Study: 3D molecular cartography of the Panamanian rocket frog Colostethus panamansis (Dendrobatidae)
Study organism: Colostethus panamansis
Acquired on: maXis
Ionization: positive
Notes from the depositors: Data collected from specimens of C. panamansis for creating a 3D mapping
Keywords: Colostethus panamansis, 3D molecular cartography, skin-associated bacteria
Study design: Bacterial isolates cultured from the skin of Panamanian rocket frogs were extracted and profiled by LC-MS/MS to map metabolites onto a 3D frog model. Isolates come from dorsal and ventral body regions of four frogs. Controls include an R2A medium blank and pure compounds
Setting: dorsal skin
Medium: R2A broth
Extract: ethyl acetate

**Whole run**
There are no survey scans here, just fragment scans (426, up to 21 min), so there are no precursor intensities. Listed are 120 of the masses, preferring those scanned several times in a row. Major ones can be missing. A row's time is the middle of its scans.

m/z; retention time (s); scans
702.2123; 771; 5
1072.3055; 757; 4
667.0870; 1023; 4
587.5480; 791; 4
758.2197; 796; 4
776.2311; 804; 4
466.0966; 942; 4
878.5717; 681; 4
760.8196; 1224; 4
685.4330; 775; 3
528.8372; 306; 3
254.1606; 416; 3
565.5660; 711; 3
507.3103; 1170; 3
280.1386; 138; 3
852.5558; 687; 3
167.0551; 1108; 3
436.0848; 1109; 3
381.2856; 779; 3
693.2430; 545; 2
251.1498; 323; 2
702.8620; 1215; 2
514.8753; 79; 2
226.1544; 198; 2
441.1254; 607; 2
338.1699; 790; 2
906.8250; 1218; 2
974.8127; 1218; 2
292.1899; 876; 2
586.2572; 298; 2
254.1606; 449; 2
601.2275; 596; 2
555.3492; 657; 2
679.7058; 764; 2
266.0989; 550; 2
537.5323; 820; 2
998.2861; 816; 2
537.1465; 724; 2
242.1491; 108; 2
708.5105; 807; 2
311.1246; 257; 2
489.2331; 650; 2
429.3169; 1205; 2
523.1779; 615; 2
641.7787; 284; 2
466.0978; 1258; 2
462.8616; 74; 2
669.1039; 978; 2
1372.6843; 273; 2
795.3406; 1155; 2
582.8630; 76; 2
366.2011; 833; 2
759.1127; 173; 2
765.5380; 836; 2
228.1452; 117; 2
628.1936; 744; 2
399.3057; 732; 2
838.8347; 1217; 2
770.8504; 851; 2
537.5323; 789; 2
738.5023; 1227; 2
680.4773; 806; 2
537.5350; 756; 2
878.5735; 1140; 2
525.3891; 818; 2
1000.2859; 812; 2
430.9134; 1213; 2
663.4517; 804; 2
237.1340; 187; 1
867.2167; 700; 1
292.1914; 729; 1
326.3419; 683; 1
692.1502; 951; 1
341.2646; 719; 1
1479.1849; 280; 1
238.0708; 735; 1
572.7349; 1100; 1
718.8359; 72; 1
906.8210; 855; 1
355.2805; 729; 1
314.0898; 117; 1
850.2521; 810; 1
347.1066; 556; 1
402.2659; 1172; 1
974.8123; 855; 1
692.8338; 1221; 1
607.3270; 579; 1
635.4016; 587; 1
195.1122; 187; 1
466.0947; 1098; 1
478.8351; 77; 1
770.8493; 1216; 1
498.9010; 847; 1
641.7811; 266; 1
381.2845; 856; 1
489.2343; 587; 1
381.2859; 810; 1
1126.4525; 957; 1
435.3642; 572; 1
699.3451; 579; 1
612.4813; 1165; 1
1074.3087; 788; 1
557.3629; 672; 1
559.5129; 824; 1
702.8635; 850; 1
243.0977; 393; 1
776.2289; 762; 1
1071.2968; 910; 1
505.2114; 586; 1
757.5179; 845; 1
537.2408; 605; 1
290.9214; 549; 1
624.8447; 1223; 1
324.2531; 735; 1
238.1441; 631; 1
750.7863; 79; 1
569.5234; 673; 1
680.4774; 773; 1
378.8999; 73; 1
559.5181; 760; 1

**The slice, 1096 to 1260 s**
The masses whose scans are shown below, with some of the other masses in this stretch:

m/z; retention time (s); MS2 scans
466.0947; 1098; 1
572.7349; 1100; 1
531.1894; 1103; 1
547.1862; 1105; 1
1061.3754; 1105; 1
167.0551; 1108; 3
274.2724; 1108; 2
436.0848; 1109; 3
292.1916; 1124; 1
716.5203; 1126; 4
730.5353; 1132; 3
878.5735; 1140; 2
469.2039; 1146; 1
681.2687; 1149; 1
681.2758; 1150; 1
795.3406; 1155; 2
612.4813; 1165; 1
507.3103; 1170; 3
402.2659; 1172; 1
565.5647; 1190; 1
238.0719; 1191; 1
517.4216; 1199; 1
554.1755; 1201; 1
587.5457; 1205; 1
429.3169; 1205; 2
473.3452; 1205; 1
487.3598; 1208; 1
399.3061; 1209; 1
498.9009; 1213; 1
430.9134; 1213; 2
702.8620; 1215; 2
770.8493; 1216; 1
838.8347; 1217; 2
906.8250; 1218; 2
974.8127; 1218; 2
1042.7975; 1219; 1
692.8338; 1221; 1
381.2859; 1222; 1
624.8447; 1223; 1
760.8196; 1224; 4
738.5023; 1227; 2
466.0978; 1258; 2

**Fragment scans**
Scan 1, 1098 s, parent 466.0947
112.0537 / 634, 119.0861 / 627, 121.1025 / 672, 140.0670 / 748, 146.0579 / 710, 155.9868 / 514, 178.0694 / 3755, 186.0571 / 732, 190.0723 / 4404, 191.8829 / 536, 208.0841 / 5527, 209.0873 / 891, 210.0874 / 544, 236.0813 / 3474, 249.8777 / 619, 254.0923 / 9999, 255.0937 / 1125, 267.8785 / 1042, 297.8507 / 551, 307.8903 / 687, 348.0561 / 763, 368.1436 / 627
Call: Ion C14H21N5O11P+, likely [M+H]+ of C14H20N5O11P; structure open.
Ranked candidates for C14H20N5O11P [M+H]+: O=C(O)C(CCO)Nc1nc2c(ncn2C2OC(COP(=O)(O)O)C(O)C2O)c(=O)[nH]1, p=0.13 | CC(Nc1nc2c(ncn2C2OC(COP(=O)(O)O)C(O)C2O)c(=O)[nH]1)C(O)C(=O)O (in silico), p=0.07 | other, p=0.80
Assigned peaks: 186.0571 C11H8NO2+ | 121.1025 C9H13+ | 119.0861 C9H11+

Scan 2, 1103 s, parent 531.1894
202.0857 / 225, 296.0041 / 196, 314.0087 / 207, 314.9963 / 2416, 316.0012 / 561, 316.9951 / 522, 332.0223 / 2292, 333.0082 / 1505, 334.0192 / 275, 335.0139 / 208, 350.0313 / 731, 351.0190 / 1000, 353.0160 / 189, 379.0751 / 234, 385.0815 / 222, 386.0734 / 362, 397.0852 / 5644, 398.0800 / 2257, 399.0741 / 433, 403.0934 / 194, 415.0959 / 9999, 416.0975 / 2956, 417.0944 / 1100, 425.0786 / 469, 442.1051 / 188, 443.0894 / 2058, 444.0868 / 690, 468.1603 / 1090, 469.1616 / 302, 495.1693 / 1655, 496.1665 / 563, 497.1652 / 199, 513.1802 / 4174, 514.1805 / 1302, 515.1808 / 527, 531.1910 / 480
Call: Losses from the precursor: H2O to 513.1802, 2 H2O to 495.1693. Tentative formulas, best first: C25H31N4O7S+, score 0.15.

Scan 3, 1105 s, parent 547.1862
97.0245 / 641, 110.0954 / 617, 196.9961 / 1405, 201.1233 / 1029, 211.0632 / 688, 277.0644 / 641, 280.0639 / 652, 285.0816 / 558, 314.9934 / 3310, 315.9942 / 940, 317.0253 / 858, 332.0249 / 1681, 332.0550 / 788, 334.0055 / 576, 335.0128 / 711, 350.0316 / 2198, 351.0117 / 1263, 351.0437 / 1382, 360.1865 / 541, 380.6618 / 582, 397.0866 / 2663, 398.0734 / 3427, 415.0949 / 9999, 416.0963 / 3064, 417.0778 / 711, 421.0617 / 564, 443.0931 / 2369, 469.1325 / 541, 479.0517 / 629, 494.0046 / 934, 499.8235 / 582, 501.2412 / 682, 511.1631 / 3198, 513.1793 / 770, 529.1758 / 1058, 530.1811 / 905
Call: Losses from the precursor: H2O to 529.1758, 2 H2O to 511.1631. Tentative formulas, best first: C25H31N4O8S+, score 0.17.

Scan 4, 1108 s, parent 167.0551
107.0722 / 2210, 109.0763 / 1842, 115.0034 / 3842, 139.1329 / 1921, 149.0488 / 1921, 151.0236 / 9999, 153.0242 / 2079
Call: Best ion formula, uncertain: C5H11O6+.
Assigned peaks: 151.0236 C4H7O6+ loss of CH4 | 115.0034 C4H3O4+

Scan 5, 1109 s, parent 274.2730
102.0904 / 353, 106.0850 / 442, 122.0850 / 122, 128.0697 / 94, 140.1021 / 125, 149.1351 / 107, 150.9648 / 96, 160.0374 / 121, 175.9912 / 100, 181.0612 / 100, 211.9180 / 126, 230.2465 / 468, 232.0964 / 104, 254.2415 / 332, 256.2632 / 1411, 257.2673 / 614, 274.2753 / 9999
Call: Ion C16H36NO2+, likely [M+H]+ of C16H35NO2; structure open.
Ranked candidates: Palmitic acid, CCCCCCCCCCCCCCCC(=O)O as [M+NH4]+, p=0.16 | Lauryldiethanolamine, CCCCCCCCCCCCN(CCO)CCO as [M+H]+, p=0.05 | other, p=0.79
Assigned peaks: 274.2753 C16H36NO2+ precursor | 256.2632 C16H34NO+ loss of H2O | 230.2465 C14H32NO+ loss of C2H4O | 106.0850 C4H12NO2+ | 102.0904 C5H12NO+

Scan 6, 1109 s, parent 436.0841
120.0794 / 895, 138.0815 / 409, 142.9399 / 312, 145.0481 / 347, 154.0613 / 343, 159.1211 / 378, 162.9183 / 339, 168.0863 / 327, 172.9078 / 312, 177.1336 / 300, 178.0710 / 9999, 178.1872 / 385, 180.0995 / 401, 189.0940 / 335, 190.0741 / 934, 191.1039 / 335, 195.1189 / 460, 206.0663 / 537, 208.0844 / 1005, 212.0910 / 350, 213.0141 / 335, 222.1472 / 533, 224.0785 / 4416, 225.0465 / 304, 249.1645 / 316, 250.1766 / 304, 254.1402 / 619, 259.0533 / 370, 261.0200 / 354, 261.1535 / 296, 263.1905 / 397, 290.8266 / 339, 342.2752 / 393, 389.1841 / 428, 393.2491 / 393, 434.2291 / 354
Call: Tentatively CC(Nc1nc2c(ncn2C2OC(COP(=O)(O)O)C(O)C2O)c(=O)[nH]1)C(=O)O or a related isomer (C13H18N5O10P, [M+H]+).
Ranked candidates for C13H18N5O10P [M+H]+: CC(Nc1nc2c(ncn2C2OC(COP(=O)(O)O)C(O)C2O)c(=O)[nH]1)C(=O)O, p=0.43 | CC(Nc1nc2c(ncn2C2OC(COP(=O)(O)O)C(O)C2O)c(=O)[nH]1)OC=O, p=0.06 | other, p=0.51
Assigned peaks: 120.0794 C8H10N+

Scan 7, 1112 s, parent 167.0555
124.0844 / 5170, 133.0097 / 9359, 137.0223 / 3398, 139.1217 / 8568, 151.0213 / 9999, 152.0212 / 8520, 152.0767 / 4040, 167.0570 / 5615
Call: Best ion formula, uncertain: C5H11O6+. A better scan would help confirm this. Much of the strong signal is not assigned to this ion.

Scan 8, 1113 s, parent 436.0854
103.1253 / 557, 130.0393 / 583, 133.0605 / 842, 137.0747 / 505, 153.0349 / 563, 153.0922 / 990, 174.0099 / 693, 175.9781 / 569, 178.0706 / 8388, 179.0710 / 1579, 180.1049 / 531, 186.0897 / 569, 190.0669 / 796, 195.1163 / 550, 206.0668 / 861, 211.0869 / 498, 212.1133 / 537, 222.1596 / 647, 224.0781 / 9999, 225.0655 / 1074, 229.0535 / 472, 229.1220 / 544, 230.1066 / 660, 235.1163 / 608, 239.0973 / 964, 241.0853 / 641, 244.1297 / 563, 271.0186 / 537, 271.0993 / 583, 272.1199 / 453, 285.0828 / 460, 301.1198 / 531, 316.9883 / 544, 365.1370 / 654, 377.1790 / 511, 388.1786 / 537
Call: [M+H]+ of C13H18N5O10P; probably CC(Nc1nc2c(ncn2C2OC(COP(=O)(O)O)C(O)C2O)c(=O)[nH]1)C(=O)O or a near isomer. Class: Purine nucleotides.
Ranked candidates for C13H18N5O10P [M+H]+: CC(Nc1nc2c(ncn2C2OC(COP(=O)(O)O)C(O)C2O)c(=O)[nH]1)C(=O)O, p=0.43 | CC(=O)C(O)Nc1nc2c(ncn2C2OC(COP(=O)(O)O)C(O)C2O)c(=O)[nH]1, p=0.05 | CC(Nc1nc2c(ncn2C2OC(COP(=O)(O)O)C(O)C2O)c(=O)[nH]1)OC=O, p=0.04 | other, p=0.48
Assigned peaks: 239.0973 C6H15N4O6+ | 153.0922 C9H13O2+ | 133.0605 C4H9N2O3+ | 130.0393 C7H4N3+

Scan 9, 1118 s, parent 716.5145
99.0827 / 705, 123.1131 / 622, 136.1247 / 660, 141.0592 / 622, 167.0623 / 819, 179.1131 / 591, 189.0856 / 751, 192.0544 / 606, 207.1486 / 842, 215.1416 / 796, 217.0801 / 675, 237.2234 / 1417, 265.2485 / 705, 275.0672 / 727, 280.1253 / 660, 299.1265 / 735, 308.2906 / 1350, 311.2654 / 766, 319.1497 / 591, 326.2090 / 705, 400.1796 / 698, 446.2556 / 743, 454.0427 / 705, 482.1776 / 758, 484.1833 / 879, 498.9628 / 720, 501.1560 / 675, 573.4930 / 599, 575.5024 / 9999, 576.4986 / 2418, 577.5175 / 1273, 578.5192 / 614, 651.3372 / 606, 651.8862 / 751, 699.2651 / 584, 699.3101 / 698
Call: A weak lead: PE 34:2, C39H74NO8P, [M+H]+. A better scan would help confirm this.
Assigned peaks: 576.4986 C36H66NO4+ | 575.5024 C37H67O4+ | 573.4930 C37H65O4+ | 237.2234 C16H29O+ | 215.1416 C15H19O+

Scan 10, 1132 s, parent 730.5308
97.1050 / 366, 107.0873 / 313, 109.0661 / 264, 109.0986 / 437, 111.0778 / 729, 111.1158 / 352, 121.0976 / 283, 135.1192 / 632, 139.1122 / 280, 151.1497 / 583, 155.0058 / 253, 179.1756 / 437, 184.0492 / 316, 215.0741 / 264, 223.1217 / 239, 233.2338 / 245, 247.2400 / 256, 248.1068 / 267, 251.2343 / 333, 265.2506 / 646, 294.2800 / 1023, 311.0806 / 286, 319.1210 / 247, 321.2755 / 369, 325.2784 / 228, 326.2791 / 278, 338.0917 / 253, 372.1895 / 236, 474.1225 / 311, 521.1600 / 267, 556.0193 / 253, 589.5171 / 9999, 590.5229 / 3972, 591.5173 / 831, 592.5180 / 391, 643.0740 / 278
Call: Ion C40H77NO8P+, likely [M+H]+ of C40H76NO8P; structure open. Class: Glycerophospholipids.
Assigned peaks: 589.5171 C38H69O4+ | 294.2800 C19H36NO+ | 265.2506 C18H33O+ | 151.1497 C11H19+

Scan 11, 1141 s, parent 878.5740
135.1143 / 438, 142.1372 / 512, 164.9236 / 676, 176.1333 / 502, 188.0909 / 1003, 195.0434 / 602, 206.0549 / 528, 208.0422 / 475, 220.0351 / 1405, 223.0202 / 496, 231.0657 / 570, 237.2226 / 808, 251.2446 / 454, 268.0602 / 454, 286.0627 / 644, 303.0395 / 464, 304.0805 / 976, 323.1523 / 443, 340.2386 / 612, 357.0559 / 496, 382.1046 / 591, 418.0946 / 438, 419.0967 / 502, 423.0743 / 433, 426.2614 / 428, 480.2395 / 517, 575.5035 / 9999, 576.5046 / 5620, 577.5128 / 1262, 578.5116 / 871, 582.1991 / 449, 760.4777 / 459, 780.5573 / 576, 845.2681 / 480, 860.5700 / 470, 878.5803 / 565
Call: Best ion formula, uncertain: C45H85NO13P+.
Assigned peaks: 878.5803 C45H85NO13P+ precursor | 860.5700 C45H83NO12P+ loss of H2O | 575.5035 C37H67O4+ | 237.2226 C16H29O+ | 231.0657 C13H11O4+ | 220.0351 C7H11NO5P+ | 188.0909 C8H14NO4+

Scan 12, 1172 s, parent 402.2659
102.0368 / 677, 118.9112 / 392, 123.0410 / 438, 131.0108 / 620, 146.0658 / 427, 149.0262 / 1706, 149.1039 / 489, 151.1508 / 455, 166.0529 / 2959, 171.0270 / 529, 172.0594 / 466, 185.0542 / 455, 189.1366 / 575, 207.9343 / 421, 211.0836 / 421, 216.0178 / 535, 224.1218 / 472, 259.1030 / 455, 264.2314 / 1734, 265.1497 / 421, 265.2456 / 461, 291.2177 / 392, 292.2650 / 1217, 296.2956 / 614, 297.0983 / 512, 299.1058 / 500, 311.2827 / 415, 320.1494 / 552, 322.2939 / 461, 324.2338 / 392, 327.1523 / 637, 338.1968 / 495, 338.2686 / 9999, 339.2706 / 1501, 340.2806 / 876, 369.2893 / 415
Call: Ion C21H40NO4S+, likely [M+H]+ of C21H39NO4S; structure open.
Assigned peaks: 338.2686 C20H36NO3+ loss of CH4OS | 296.2956 C19H38NO+ | 292.2650 C19H34NO+ | 265.1497 C12H25O4S+ | 264.2314 C17H30NO+ | 172.0594 C7H10NO4+ | 171.0270 C11H7S+ | 166.0529 C5H12NO3S+ | 149.0262 C5H9O3S+ | 102.0368 C4H8NS+

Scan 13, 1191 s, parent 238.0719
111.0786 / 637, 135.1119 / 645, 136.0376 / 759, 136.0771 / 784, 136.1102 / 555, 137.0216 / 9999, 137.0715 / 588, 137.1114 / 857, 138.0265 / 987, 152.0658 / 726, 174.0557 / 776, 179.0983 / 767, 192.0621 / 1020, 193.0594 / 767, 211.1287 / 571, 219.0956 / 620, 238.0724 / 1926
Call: Best ion formula, uncertain: C11H12NO5+.
Assigned peaks: 238.0724 C11H12NO5+ precursor | 174.0557 C10H8NO2+ loss of CH2O2 + H2O | 137.0216 C7H5O3+ | 136.0771 C8H10NO+ | 136.0376 C7H6NO2+

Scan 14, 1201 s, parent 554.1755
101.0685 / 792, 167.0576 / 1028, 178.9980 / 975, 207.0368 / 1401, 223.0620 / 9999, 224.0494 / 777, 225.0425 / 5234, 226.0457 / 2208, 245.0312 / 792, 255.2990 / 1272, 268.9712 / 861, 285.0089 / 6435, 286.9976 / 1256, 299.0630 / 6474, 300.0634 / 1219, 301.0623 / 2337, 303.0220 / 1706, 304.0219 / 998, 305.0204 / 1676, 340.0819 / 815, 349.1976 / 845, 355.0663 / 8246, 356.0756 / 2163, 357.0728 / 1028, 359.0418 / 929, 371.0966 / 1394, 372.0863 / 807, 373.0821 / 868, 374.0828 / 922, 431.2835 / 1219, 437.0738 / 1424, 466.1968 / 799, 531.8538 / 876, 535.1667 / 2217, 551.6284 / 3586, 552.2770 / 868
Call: Reads as siloxane background ion.

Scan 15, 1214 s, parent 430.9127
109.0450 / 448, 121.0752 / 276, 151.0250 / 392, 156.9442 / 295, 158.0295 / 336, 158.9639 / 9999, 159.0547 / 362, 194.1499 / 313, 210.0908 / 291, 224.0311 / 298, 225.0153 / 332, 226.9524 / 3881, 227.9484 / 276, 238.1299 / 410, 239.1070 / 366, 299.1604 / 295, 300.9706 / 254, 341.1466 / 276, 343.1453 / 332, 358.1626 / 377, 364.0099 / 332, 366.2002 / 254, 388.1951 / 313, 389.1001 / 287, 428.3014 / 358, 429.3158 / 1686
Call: Reads as salt cluster ion.

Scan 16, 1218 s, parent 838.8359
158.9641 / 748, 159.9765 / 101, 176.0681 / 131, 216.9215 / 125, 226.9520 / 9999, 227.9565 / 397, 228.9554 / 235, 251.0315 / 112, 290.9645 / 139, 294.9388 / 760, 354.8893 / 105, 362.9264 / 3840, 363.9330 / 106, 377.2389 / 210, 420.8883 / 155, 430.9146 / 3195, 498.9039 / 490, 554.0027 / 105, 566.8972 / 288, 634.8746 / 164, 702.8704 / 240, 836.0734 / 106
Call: Reads as salt cluster ion.

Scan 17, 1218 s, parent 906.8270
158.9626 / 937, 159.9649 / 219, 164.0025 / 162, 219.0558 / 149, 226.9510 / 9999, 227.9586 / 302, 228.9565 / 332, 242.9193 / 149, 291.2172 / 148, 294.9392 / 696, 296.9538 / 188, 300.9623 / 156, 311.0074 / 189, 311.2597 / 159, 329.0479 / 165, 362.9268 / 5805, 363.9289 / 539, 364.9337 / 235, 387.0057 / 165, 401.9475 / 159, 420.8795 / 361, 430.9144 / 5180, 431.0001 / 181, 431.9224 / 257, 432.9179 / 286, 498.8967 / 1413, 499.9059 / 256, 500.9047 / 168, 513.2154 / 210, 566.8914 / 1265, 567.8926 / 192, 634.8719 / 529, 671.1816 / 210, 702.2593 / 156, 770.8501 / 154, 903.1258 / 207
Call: Reads as salt cluster ion.

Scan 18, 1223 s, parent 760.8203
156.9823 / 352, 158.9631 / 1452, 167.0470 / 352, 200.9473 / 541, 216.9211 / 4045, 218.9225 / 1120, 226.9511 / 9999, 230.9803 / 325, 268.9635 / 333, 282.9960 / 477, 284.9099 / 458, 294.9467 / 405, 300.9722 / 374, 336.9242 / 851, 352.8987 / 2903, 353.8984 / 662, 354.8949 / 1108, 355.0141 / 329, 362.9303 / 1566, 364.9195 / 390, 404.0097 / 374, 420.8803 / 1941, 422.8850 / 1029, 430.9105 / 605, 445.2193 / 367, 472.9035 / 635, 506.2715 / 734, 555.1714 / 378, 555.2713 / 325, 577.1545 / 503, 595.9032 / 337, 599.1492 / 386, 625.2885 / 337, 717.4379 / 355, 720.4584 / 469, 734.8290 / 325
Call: Reads as salt cluster ion (C10H10O20ClNa12+).

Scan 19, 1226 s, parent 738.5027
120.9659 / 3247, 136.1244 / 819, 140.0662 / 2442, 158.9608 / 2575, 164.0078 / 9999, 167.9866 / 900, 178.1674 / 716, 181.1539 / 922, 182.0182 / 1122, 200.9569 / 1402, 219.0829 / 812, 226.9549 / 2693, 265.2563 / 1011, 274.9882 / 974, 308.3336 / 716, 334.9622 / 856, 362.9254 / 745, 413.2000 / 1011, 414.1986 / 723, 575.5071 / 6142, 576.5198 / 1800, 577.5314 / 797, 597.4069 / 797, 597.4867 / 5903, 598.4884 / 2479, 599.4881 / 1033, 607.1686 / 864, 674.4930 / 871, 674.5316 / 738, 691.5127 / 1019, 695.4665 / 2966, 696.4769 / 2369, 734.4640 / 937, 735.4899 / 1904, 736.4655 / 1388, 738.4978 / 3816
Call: Ion C39H74NNaO8P+, likely [M+Na]+ of C39H74NO8P; structure open.
Assigned peaks: 738.4978 C39H74NNaO8P+ precursor | 695.4665 C37H69NaO8P+ loss of C2H5N | 597.4069 C37H58O4P+ | 414.1986 C18H34NNaO6P+ | 308.3336 C21H42N+ | 182.0182 C2H10NNaO5P+ | 164.0078 C2H8NNaO4P+

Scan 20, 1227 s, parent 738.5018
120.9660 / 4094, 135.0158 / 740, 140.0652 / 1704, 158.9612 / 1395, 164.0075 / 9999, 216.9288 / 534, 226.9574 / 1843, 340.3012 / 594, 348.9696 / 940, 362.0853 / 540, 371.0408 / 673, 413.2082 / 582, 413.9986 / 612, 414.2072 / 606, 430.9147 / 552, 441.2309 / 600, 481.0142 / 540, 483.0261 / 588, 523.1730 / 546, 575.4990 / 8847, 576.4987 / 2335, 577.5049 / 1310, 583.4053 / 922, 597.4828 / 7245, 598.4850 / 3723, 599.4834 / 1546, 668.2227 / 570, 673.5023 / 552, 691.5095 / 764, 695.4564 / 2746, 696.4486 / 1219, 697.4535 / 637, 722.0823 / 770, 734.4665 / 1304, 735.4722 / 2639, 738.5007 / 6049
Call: Best ion formula, uncertain: C39H74NNaO8P+.
Assigned peaks: 738.5007 C39H74NNaO8P+ precursor | 695.4564 C37H69NaO8P+ loss of C2H5N | 597.4828 C37H66NaO4+ | 164.0075 C2H8NNaO4P+

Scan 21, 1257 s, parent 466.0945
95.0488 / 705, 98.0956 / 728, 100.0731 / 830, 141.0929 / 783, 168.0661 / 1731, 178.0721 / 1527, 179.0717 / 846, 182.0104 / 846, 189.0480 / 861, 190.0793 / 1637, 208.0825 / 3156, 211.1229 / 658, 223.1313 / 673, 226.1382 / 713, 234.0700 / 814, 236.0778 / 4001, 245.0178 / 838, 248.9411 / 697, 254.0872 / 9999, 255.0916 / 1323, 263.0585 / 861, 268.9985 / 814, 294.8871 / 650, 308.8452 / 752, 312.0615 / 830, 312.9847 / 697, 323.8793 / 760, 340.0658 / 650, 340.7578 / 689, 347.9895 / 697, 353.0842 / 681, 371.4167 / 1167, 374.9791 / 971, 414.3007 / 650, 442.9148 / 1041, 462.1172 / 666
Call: Small ions: 141.0929 C8H13O2+, 98.0956 C6H12N+.

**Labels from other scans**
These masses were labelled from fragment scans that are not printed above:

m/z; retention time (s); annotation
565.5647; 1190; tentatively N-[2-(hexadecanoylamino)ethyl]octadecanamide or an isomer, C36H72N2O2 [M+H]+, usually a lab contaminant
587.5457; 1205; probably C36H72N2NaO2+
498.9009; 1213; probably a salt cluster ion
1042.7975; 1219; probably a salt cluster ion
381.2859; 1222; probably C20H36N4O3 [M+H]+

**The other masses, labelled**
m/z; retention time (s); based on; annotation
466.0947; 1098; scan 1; probably C14H20N5O11P [M+H]+
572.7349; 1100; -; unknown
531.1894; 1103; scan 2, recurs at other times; unknown (perhaps background, or a peak's tail)
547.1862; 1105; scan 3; unknown
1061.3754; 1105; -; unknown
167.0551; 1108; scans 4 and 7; tentatively C5H11O6+
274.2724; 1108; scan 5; probably C16H35NO2 [M+H]+
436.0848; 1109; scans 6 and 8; likely CC(Nc1nc2c(ncn2C2OC(COP(=O)(O)O)C(O)C2O)c(=O)[nH]1)C(=O)O or an isomer, C13H18N5O10P [M+H]+
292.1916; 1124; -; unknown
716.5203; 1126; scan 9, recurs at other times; tentatively PE 34:2, C39H74NO8P [M+H]+ (perhaps background, or a peak's tail)
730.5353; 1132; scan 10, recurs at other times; probably C40H76NO8P [M+H]+ (perhaps background, or a peak's tail)
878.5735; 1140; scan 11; tentatively C45H85NO13P+
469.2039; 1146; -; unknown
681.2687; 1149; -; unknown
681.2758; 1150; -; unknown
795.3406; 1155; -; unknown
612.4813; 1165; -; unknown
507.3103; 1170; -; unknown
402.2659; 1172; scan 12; probably C21H39NO4S [M+H]+
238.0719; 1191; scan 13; tentatively C11H12NO5+
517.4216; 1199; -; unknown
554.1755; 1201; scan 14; probably a siloxane background ion
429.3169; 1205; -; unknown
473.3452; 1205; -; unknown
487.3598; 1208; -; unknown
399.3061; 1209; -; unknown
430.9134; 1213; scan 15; probably a salt cluster ion
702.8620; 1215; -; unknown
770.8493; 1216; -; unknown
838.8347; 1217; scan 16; probably a salt cluster ion
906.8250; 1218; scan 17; probably a salt cluster ion
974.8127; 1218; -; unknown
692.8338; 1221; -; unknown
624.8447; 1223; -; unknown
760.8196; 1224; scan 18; probably a salt cluster ion
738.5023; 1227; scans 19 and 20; probably C39H74NO8P [M+Na]+
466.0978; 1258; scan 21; unknown